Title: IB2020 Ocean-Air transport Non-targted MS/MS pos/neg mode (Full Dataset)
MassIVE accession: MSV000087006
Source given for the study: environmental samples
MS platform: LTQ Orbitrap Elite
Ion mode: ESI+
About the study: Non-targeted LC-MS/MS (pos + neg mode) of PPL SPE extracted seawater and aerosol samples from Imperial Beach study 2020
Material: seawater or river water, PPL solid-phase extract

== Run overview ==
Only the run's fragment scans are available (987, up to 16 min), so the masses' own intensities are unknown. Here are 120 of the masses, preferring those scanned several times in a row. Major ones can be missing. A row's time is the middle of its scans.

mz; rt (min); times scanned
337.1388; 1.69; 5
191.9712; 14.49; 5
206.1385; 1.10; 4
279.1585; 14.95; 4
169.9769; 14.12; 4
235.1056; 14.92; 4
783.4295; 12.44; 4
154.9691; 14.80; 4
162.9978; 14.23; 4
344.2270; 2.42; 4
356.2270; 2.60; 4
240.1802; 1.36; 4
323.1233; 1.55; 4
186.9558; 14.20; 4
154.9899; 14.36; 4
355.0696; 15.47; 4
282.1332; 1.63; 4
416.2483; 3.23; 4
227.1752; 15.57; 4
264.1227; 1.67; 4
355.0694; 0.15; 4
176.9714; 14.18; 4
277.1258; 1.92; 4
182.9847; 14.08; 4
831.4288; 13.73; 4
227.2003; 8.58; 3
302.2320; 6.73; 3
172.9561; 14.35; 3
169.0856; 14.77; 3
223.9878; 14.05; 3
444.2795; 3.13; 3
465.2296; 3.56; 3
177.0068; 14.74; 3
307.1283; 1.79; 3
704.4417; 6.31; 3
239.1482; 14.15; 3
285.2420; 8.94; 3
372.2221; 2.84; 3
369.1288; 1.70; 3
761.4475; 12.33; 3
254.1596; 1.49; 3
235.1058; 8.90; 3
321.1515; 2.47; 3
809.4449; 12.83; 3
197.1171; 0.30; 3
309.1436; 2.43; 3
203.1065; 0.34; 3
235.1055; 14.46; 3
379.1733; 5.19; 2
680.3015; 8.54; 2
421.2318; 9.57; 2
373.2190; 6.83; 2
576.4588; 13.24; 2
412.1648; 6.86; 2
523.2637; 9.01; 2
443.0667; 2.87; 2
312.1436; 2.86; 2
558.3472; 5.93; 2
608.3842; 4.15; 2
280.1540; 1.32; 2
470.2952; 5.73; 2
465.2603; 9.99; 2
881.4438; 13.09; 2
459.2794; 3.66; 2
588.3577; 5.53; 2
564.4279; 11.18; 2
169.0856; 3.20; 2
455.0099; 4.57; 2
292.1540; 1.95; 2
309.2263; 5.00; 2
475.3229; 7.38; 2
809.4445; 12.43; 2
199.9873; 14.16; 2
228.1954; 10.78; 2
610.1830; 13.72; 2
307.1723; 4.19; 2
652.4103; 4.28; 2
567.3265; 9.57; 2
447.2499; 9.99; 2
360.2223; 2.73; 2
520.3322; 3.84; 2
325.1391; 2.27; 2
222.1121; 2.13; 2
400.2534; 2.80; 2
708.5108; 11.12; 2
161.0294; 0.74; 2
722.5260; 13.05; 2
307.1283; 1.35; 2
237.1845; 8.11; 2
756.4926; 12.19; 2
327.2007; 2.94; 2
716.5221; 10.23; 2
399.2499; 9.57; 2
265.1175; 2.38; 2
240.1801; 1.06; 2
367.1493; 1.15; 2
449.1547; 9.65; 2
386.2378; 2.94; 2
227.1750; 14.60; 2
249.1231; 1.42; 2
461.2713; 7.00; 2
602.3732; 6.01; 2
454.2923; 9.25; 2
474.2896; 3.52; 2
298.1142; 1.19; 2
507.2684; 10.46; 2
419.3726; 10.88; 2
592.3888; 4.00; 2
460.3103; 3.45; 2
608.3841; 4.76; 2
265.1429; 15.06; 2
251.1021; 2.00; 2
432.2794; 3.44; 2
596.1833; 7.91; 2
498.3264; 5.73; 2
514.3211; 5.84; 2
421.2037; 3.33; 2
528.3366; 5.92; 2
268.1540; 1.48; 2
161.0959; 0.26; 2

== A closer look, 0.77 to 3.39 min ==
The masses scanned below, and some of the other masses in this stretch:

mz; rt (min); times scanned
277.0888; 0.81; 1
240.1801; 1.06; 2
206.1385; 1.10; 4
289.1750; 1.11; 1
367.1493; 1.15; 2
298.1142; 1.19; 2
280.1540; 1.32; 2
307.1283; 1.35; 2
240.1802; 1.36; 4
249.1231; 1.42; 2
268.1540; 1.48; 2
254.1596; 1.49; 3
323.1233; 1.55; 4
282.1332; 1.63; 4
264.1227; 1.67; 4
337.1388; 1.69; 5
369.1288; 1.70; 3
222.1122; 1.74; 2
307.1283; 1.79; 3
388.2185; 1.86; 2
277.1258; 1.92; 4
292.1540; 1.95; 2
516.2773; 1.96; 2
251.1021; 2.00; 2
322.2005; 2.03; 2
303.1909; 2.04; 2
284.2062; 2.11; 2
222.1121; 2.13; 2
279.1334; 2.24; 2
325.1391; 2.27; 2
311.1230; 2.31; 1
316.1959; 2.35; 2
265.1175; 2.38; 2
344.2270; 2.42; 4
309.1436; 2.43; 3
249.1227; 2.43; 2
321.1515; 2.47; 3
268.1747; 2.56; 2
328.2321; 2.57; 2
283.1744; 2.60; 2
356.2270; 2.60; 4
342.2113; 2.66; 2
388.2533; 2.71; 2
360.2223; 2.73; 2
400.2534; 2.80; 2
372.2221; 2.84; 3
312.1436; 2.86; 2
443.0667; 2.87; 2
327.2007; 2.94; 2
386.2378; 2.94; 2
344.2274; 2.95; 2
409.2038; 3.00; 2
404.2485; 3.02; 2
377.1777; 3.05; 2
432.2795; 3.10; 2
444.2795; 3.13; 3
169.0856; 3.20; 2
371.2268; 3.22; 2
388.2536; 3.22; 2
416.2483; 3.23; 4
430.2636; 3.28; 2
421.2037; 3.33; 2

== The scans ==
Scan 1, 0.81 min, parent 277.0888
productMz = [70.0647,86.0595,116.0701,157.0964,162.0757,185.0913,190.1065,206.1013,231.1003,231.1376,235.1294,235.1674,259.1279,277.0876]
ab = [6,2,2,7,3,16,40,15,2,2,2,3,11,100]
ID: Fragments with one fitting formula: 157.0964 C7H13N2O2+, 70.0647 C4H8N+.

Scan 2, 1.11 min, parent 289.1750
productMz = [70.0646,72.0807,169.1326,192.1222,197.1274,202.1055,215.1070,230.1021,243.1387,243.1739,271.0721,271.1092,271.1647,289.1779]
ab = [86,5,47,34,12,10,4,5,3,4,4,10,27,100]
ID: Candidate ion formulas, none certain: C13H25N2O5+, score 0.93. The first would be C13H24N2O5 as [M+H]+. Assuming C13H25N2O5+: fragments: 202.1055 C9H16NO4+, 197.1274 C10H17N2O2+, 192.1222 C8H18NO4+, 169.1326 C9H17N2O+, 72.0807 C4H10N+, 70.0646 C4H8N+.

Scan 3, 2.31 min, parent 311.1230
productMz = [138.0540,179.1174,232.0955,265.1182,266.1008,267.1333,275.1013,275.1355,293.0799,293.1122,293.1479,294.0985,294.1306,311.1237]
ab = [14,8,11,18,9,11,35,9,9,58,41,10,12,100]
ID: Ion C14H19N2O6+, likely [M+H]+ of C14H18N2O6; structure open. Estimated probability 0.84.
Annotated peaks:
  138.0540: C7H8NO2+
  179.1174: C10H15N2O+
  232.0955: C13H14NO3+
  266.1008: C13H16NO5+
  275.1013: C14H15N2O4+
  293.1122: C14H17N2O5+
  311.1237: precursor

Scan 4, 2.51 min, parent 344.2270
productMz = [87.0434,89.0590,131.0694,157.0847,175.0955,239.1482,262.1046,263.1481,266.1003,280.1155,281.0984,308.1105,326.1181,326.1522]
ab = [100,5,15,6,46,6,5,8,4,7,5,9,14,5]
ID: Best ion formula, uncertain: C14H34NO8+. Estimated probability 0.50.
Annotated peaks:
  87.0434: C4H7O2+
  89.0590: C4H9O2+
  131.0694: C6H11O3+
  157.0847: C8H13O3+
  175.0955: C8H15O4+
  239.1482: C10H23O6+
  263.1481: C12H23O6+

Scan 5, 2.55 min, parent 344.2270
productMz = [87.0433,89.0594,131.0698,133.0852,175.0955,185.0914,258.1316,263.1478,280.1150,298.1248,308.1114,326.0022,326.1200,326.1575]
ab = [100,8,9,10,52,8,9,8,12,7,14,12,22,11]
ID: Best ion formula, uncertain: C14H34NO8+. Estimated probability 0.50.
Annotated peaks:
  87.0433: C4H7O2+
  89.0594: C4H9O2+
  131.0698: C6H11O3+
  133.0852: C6H13O3+
  175.0955: C8H15O4+
  263.1478: C12H23O6+

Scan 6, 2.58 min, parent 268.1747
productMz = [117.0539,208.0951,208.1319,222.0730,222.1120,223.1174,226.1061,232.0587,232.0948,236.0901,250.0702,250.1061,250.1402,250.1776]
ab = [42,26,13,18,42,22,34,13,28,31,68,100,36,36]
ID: The ion is C11H26NO6+. A better scan would help confirm this.

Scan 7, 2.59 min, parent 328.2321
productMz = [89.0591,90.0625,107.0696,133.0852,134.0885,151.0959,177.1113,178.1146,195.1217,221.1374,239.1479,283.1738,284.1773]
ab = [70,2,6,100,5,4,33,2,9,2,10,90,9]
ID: Tentatively CCOCCOCCOCCOCCOCCOCCO (C14H30O7, [M+NH4]+). Estimated probability 0.63. Likely class: Organooxygen compounds.
Annotated peaks:
  89.0591: C4H9O2+
  107.0696: C4H11O3+
  133.0852: C6H13O3+
  151.0959: C6H15O4+
  177.1113: C8H17O4+
  195.1217: C8H19O5+
  239.1479: C10H23O6+
  283.1738: C12H27O7+
Ranked candidates for C14H30O7 [M+NH4]+:
  CCOCCOCCOCCOCCOCCOCCO (63%)
  not listed (37%)

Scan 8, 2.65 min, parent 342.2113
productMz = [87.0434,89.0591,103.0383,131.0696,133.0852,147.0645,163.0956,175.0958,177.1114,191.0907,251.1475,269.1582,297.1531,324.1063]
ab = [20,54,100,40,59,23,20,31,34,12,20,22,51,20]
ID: Tentatively CCOC(=O)COCCOCCOCCOCCOCCO or a related isomer (C14H28O8, [M+NH4]+). Estimated probability 0.51.
Annotated peaks:
  87.0434: C4H7O2+
  89.0591: C4H9O2+
  103.0383: C4H7O3+
  131.0696: C6H11O3+
  133.0852: C6H13O3+
  147.0645: C6H11O4+
  163.0956: C7H15O4+
  175.0958: C8H15O4+
  177.1114: C8H17O4+
  251.1475: C11H23O6+
  269.1582: C11H25O7+
  297.1531: C12H25O8+
Ranked candidates for C14H28O8 [M+NH4]+:
  CCOC(=O)COCCOCCOCCOCCOCCO (42%)
  not listed (58%)

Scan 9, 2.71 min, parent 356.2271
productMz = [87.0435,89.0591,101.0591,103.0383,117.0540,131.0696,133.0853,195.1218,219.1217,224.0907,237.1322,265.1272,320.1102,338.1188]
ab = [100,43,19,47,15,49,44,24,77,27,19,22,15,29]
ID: Best ion formula, uncertain: C15H34NO8+. Another ion of the same compound would help confirm this. Estimated probability 0.88.
Annotated peaks:
  87.0435: C4H7O2+
  89.0591: C4H9O2+
  101.0591: C5H9O2+
  103.0383: C4H7O3+
  117.0540: C5H9O3+
  131.0696: C6H11O3+
  133.0853: C6H13O3+
  195.1218: C8H19O5+
  237.1322: C10H21O6+

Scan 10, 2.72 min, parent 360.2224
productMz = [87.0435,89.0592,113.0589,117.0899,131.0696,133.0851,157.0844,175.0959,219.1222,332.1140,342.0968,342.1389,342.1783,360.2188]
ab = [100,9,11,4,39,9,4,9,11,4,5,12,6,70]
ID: Best ion formula, uncertain: C14H34NO9+. Another ion of the same compound would help confirm this. Estimated probability 0.81.
Annotated peaks:
  87.0435: C4H7O2+
  89.0592: C4H9O2+
  113.0589: C6H9O2+
  131.0696: C6H11O3+
  133.0851: C6H13O3+
  175.0959: C8H15O4+
  360.2188: precursor

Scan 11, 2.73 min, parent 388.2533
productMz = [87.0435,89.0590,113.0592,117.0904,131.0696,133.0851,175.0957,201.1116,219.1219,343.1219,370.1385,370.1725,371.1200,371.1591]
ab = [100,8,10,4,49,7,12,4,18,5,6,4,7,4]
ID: Tentatively Octaethylene glycol, OCCOCCOCCOCCOCCOCCOCCOCCO or a related isomer (C16H34O9, [M+NH4]+). Estimated probability 0.64. Likely class: Organooxygen compounds.
Annotated peaks:
  87.0435: C4H7O2+
  89.0590: C4H9O2+
  113.0592: C6H9O2+
  131.0696: C6H11O3+
  133.0851: C6H13O3+
  175.0957: C8H15O4+
Ranked candidates for C16H34O9 [M+NH4]+:
  Octaethylene glycol, OCCOCCOCCOCCOCCOCCOCCOCCO (45%)
  not listed (55%)

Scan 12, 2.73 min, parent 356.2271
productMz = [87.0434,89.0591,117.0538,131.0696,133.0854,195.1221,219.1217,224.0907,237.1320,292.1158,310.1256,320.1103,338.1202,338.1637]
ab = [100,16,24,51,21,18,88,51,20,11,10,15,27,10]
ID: Best ion formula, uncertain: C15H34NO8+. Another ion of the same compound would help confirm this. Estimated probability 0.67.
Annotated peaks:
  87.0434: C4H7O2+
  89.0591: C4H9O2+
  117.0538: C5H9O3+
  131.0696: C6H11O3+
  133.0854: C6H13O3+
  195.1221: C8H19O5+
  237.1320: C10H21O6+

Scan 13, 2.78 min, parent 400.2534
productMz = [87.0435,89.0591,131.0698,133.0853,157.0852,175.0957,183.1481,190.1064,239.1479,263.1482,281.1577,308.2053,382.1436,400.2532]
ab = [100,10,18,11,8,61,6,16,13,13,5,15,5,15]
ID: Ion C17H38NO9+, likely [M+NH4]+ of C17H34O9; structure open. Estimated probability 0.81.
Annotated peaks:
  87.0435: C4H7O2+
  89.0591: C4H9O2+
  131.0698: C6H11O3+
  133.0853: C6H13O3+
  157.0852: C8H13O3+
  175.0957: C8H15O4+
  190.1064: C8H16NO4+
  239.1479: C10H23O6+
  281.1577: C12H25O7+
  308.2053: C14H30NO6+
  400.2532: precursor

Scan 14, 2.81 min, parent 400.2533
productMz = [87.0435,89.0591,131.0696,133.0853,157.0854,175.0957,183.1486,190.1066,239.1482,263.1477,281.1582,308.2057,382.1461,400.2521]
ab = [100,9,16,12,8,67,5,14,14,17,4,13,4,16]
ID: Ion C17H38NO9+, likely [M+NH4]+ of C17H34O9; structure open. Estimated probability 0.81.
Annotated peaks:
  87.0435: C4H7O2+
  89.0591: C4H9O2+
  131.0696: C6H11O3+
  133.0853: C6H13O3+
  157.0854: C8H13O3+
  175.0957: C8H15O4+
  190.1066: C8H16NO4+
  239.1482: C10H23O6+
  308.2057: C14H30NO6+
  400.2521: precursor

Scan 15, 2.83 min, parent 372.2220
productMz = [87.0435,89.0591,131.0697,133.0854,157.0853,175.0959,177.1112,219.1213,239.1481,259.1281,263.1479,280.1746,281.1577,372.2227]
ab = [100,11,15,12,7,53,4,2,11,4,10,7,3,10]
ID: Ion C15H34NO9+, likely [M+NH4]+ of C15H30O9; structure open. Estimated probability 0.84.
Annotated peaks:
  87.0435: C4H7O2+
  89.0591: C4H9O2+
  131.0697: C6H11O3+
  133.0854: C6H13O3+
  157.0853: C8H13O3+
  175.0959: C8H15O4+
  239.1481: C10H23O6+
  263.1479: C12H23O6+
  280.1746: C12H26NO6+
  372.2227: precursor
Ranked candidates for C15H30O9 [M+NH4]+:
  O=C(O)CCOCCOCCOCCOCCOCCOCCO (33%)
  not listed (67%)

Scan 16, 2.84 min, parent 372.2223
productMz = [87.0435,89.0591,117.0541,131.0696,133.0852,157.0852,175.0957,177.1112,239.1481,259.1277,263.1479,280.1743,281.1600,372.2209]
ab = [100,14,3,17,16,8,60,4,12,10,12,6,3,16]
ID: Ion C15H34NO9+, likely [M+NH4]+ of C15H30O9; structure open. Estimated probability 0.84.
Annotated peaks:
  87.0435: C4H7O2+
  89.0591: C4H9O2+
  131.0696: C6H11O3+
  133.0852: C6H13O3+
  157.0852: C8H13O3+
  175.0957: C8H15O4+
  239.1481: C10H23O6+
  263.1479: C12H23O6+
  280.1743: C12H26NO6+
  372.2209: precursor
Ranked candidates for C15H30O9 [M+NH4]+:
  O=C(O)CCOCCOCCOCCOCCOCCOCCO (33%)
  not listed (67%)

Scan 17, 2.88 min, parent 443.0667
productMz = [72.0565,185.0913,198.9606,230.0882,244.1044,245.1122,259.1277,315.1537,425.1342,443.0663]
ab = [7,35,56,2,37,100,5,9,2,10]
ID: Candidate ion formulas, none certain: C18H20ClN2O7S+, score 0.16.

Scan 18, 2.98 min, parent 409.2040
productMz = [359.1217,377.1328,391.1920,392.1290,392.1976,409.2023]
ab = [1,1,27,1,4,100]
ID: Mass differences fit H2O to 391.1920. Candidate ion formulas, none certain: C25H30ClN2O+, score 0.13.

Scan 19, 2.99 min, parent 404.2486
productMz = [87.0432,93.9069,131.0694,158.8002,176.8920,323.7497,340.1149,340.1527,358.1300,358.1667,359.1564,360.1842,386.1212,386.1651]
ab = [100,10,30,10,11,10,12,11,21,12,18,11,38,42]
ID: Best ion formula, uncertain: C16H38NO10+. Another ion of the same compound would help confirm this.

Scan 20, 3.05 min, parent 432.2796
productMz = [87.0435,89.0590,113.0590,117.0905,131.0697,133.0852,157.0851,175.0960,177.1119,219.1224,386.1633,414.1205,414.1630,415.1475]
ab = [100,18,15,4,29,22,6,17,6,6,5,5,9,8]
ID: Likely Nonaethylene glycol, OCCOCCOCCOCCOCCOCCOCCOCCOCCO or a close isomer (C18H38O10, [M+NH4]+). Estimated probability 0.78. Likely class: Organooxygen compounds.
Annotated peaks:
  87.0435: C4H7O2+
  89.0590: C4H9O2+
  113.0590: C6H9O2+
  117.0905: C6H13O2+
  131.0697: C6H11O3+
  133.0852: C6H13O3+
  157.0851: C8H13O3+
  175.0960: C8H15O4+
  177.1119: C8H17O4+
Ranked candidates for C18H38O10 [M+NH4]+:
  Nonaethylene glycol, OCCOCCOCCOCCOCCOCCOCCOCCOCCO (38%)
  not listed (62%)

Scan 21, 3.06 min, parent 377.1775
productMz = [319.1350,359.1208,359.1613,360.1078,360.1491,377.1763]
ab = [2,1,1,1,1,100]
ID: Best ion formula, uncertain: C15H30NaO9+. Another ion of the same compound would help confirm this.

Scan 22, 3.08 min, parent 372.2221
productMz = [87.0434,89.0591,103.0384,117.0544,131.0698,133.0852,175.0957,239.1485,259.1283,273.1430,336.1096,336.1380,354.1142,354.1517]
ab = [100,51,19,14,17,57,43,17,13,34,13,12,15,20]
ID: Candidate ion formulas, none certain: C15H34NO9+, score 0.51. Assuming C15H34NO9+: fragment formulas: 175.0957 C8H15O4+, 133.0852 C6H13O3+, 131.0698 C6H11O3+, 117.0544 C5H9O3+, 103.0384 C4H7O3+, 89.0591 C4H9O2+, 87.0434 C4H7O2+.

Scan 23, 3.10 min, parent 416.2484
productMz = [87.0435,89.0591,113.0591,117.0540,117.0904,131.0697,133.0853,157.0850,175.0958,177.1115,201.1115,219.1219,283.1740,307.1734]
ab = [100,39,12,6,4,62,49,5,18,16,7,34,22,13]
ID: Ion C17H38NO10+, likely [M+NH4]+ of C17H34O10; structure open. Estimated probability 0.74.
Annotated peaks:
  87.0435: C4H7O2+
  89.0591: C4H9O2+
  113.0591: C6H9O2+
  117.0540: C5H9O3+
  117.0904: C6H13O2+
  131.0697: C6H11O3+
  133.0853: C6H13O3+
  157.0850: C8H13O3+
  175.0958: C8H15O4+
  177.1115: C8H17O4+
  201.1115: C10H17O4+
  219.1219: C10H19O5+
  283.1740: C12H27O7+
  307.1734: C14H27O7+
Ranked candidates for C17H34O10 [M+NH4]+:
  O=C(O)CCOCCOCCOCCOCCOCCOCCOCCO (13%)
  COC(=O)COCCOCCOCCOCCOCCOCCOCCO (4%)
  not listed (83%)

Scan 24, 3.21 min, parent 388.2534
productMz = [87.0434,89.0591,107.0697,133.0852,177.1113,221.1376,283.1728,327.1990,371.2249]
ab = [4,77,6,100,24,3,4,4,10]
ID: [M+NH4]+ of C16H34O9: Octaethylene glycol, OCCOCCOCCOCCOCCOCCOCCOCCO. Estimated probability 0.90. Likely class: Organooxygen compounds.
Annotated peaks:
  87.0434: C4H7O2+
  89.0591: C4H9O2+ from *CCOCCO
  107.0697: C4H11O3+ from *OCCOCCO
  133.0852: C6H13O3+ from *CCOCCOCCO
  177.1113: C8H17O4+ from *CCOCCOCCOCCO
  283.1728: C12H27O7+ from *OCCOCCOCCOCCOCCOCCO
  371.2249: C16H35O9+
Ranked candidates for C16H34O9 [M+NH4]+:
  Octaethylene glycol, OCCOCCOCCOCCOCCOCCOCCOCCO (90%)
  not listed (10%)

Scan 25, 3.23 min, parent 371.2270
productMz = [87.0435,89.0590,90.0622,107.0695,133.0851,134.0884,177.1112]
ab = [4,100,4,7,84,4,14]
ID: Elutes with scan 24, and the two masses fit one molecule, C16H34O9, as [M+NH4]+ there and [M+H]+ here. Tentatively Octaethylene glycol, OCCOCCOCCOCCOCCOCCOCCOCCO (C16H34O9, [M+H]+). Estimated probability 0.57. Likely class: Organooxygen compounds.
Annotated peaks:
  89.0590: C4H9O2+
  107.0695: C4H11O3+
  133.0851: C6H13O3+
  177.1112: C8H17O4+
Ranked candidates for C16H34O9 [M+H]+:
  Octaethylene glycol, OCCOCCOCCOCCOCCOCCOCCOCCO (57%)
  not listed (43%)

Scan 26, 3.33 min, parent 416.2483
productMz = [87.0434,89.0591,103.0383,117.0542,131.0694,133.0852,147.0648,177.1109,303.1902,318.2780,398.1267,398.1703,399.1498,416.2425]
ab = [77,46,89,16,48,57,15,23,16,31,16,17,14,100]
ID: Best ion formula, uncertain: C17H38NO10+. A better scan would help confirm this. Estimated probability 0.73.
Annotated peaks:
  87.0434: C4H7O2+
  89.0591: C4H9O2+
  103.0383: C4H7O3+
  117.0542: C5H9O3+
  131.0694: C6H11O3+
  133.0852: C6H13O3+
  147.0648: C6H11O4+
  177.1109: C8H17O4+
  416.2425: precursor

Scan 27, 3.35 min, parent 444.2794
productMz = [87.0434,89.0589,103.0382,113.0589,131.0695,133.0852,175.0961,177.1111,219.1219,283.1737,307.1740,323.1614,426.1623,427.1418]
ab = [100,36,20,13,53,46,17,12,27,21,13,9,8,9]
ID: Ion C19H42NO10+, likely [M+NH4]+ of C19H38O10; structure open. Estimated probability 0.90.
Annotated peaks:
  87.0434: C4H7O2+
  89.0589: C4H9O2+
  103.0382: C4H7O3+
  113.0589: C6H9O2+
  131.0695: C6H11O3+
  133.0852: C6H13O3+
  175.0961: C8H15O4+
  177.1111: C8H17O4+
  219.1219: C10H19O5+
  283.1737: C12H27O7+

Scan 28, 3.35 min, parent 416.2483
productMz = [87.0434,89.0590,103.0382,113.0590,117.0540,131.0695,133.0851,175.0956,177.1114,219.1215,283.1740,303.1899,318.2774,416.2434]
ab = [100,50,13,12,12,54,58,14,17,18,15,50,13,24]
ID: Fragments with one fitting formula: 133.0851 C6H13O3+, 131.0695 C6H11O3+, 117.0540 C5H9O3+, 113.0590 C6H9O2+, 103.0382 C4H7O3+, 89.0590 C4H9O2+, 87.0434 C4H7O2+. Candidate ion formulas, none certain: C17H38NO10+, score 0.31.

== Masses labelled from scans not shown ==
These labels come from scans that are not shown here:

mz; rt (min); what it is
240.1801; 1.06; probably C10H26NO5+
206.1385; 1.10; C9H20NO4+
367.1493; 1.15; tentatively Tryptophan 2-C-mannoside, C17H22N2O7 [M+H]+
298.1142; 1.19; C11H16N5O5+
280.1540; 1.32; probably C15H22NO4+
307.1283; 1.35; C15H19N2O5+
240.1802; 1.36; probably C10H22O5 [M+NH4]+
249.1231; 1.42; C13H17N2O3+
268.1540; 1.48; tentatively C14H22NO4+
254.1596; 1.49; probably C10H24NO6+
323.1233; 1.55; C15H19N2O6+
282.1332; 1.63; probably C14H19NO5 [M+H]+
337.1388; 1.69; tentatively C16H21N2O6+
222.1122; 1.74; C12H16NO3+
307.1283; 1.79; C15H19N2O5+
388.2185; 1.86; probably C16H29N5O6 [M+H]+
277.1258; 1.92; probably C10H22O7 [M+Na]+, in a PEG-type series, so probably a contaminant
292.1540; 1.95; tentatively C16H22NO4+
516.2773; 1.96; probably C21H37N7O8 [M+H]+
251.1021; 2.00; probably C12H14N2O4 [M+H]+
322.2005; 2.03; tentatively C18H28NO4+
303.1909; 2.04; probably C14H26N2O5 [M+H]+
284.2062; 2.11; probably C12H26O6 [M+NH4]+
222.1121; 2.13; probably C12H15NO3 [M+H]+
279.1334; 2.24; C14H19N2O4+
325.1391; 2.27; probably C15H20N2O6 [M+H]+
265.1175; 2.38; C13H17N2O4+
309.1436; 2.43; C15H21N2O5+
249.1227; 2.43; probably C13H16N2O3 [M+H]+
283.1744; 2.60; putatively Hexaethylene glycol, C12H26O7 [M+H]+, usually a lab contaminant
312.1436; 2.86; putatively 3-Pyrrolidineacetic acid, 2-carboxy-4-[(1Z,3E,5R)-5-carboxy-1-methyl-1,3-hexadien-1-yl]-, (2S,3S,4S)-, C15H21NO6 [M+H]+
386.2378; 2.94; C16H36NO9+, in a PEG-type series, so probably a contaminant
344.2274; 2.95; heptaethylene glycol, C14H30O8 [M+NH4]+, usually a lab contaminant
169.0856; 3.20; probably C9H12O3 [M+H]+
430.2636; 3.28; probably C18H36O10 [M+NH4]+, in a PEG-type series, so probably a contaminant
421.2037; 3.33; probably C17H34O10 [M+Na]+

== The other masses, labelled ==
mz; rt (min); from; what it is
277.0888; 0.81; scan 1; unknown
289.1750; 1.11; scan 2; unknown
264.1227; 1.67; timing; probably [M+H-H2O]+ of the molecule that gives 282.1332 (C14H19NO5)
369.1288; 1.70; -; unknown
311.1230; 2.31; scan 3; probably C14H18N2O6 [M+H]+
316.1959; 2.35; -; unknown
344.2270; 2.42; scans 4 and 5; tentatively C14H34NO8+, in a PEG-type series, so probably a contaminant
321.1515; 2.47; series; likely a PEG-type polymer or detergent, in a series 44.026 Da apart in neutral mass
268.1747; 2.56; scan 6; probably C11H26NO6+
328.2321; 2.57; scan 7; tentatively CCOCCOCCOCCOCCOCCOCCO, C14H30O7 [M+NH4]+, usually a lab contaminant
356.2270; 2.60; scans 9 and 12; tentatively C15H34NO8+, in a PEG-type series, so probably a contaminant
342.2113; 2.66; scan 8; tentatively CCOC(=O)COCCOCCOCCOCCOCCO or an isomer, C14H28O8 [M+NH4]+, usually a lab contaminant
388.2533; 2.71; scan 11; tentatively Octaethylene glycol or an isomer, C16H34O9 [M+NH4]+, usually a lab contaminant
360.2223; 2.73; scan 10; tentatively C14H34NO9+
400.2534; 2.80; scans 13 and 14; probably C17H34O9 [M+NH4]+, in a PEG-type series, so probably a contaminant
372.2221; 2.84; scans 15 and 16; probably C15H30O9 [M+NH4]+
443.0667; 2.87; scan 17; unknown
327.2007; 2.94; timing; probably [M+H]+ of the molecule that gives 344.2274 (heptaethylene glycol), usually a lab contaminant
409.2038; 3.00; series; likely a PEG-type polymer or detergent, in a series 44.026 Da apart in neutral mass
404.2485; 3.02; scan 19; tentatively C16H38NO10+
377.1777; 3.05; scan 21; tentatively C15H30NaO9+
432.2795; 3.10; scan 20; likely Nonaethylene glycol or an isomer, C18H38O10 [M+NH4]+, usually a lab contaminant
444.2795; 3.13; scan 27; probably C19H38O10 [M+NH4]+, in a PEG-type series, so probably a contaminant
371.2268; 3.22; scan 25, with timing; probably [M+H]+ of the molecule that gives 388.2536 (Octaethylene glycol), usually a lab contaminant
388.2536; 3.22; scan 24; Octaethylene glycol, C16H34O9 [M+NH4]+, usually a lab contaminant
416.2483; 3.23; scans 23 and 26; probably C17H34O10 [M+NH4]+

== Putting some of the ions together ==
- At 1.63 min, 2 masses probably come from one molecule, C14H19NO5: 282.1332 [M+H]+ and 264.1227 [M+H-H2O]+.
- At 2.95 min, 2 masses probably come from one molecule, heptaethylene glycol (C14H30O8), usually a lab contaminant: 344.2274 [M+NH4]+ and 327.2007 [M+H]+.
- At 3.22 min, 2 masses probably come from one molecule, Octaethylene glycol (C16H34O9), usually a lab contaminant: 388.2536 [M+NH4]+ and 371.2268 [M+H]+.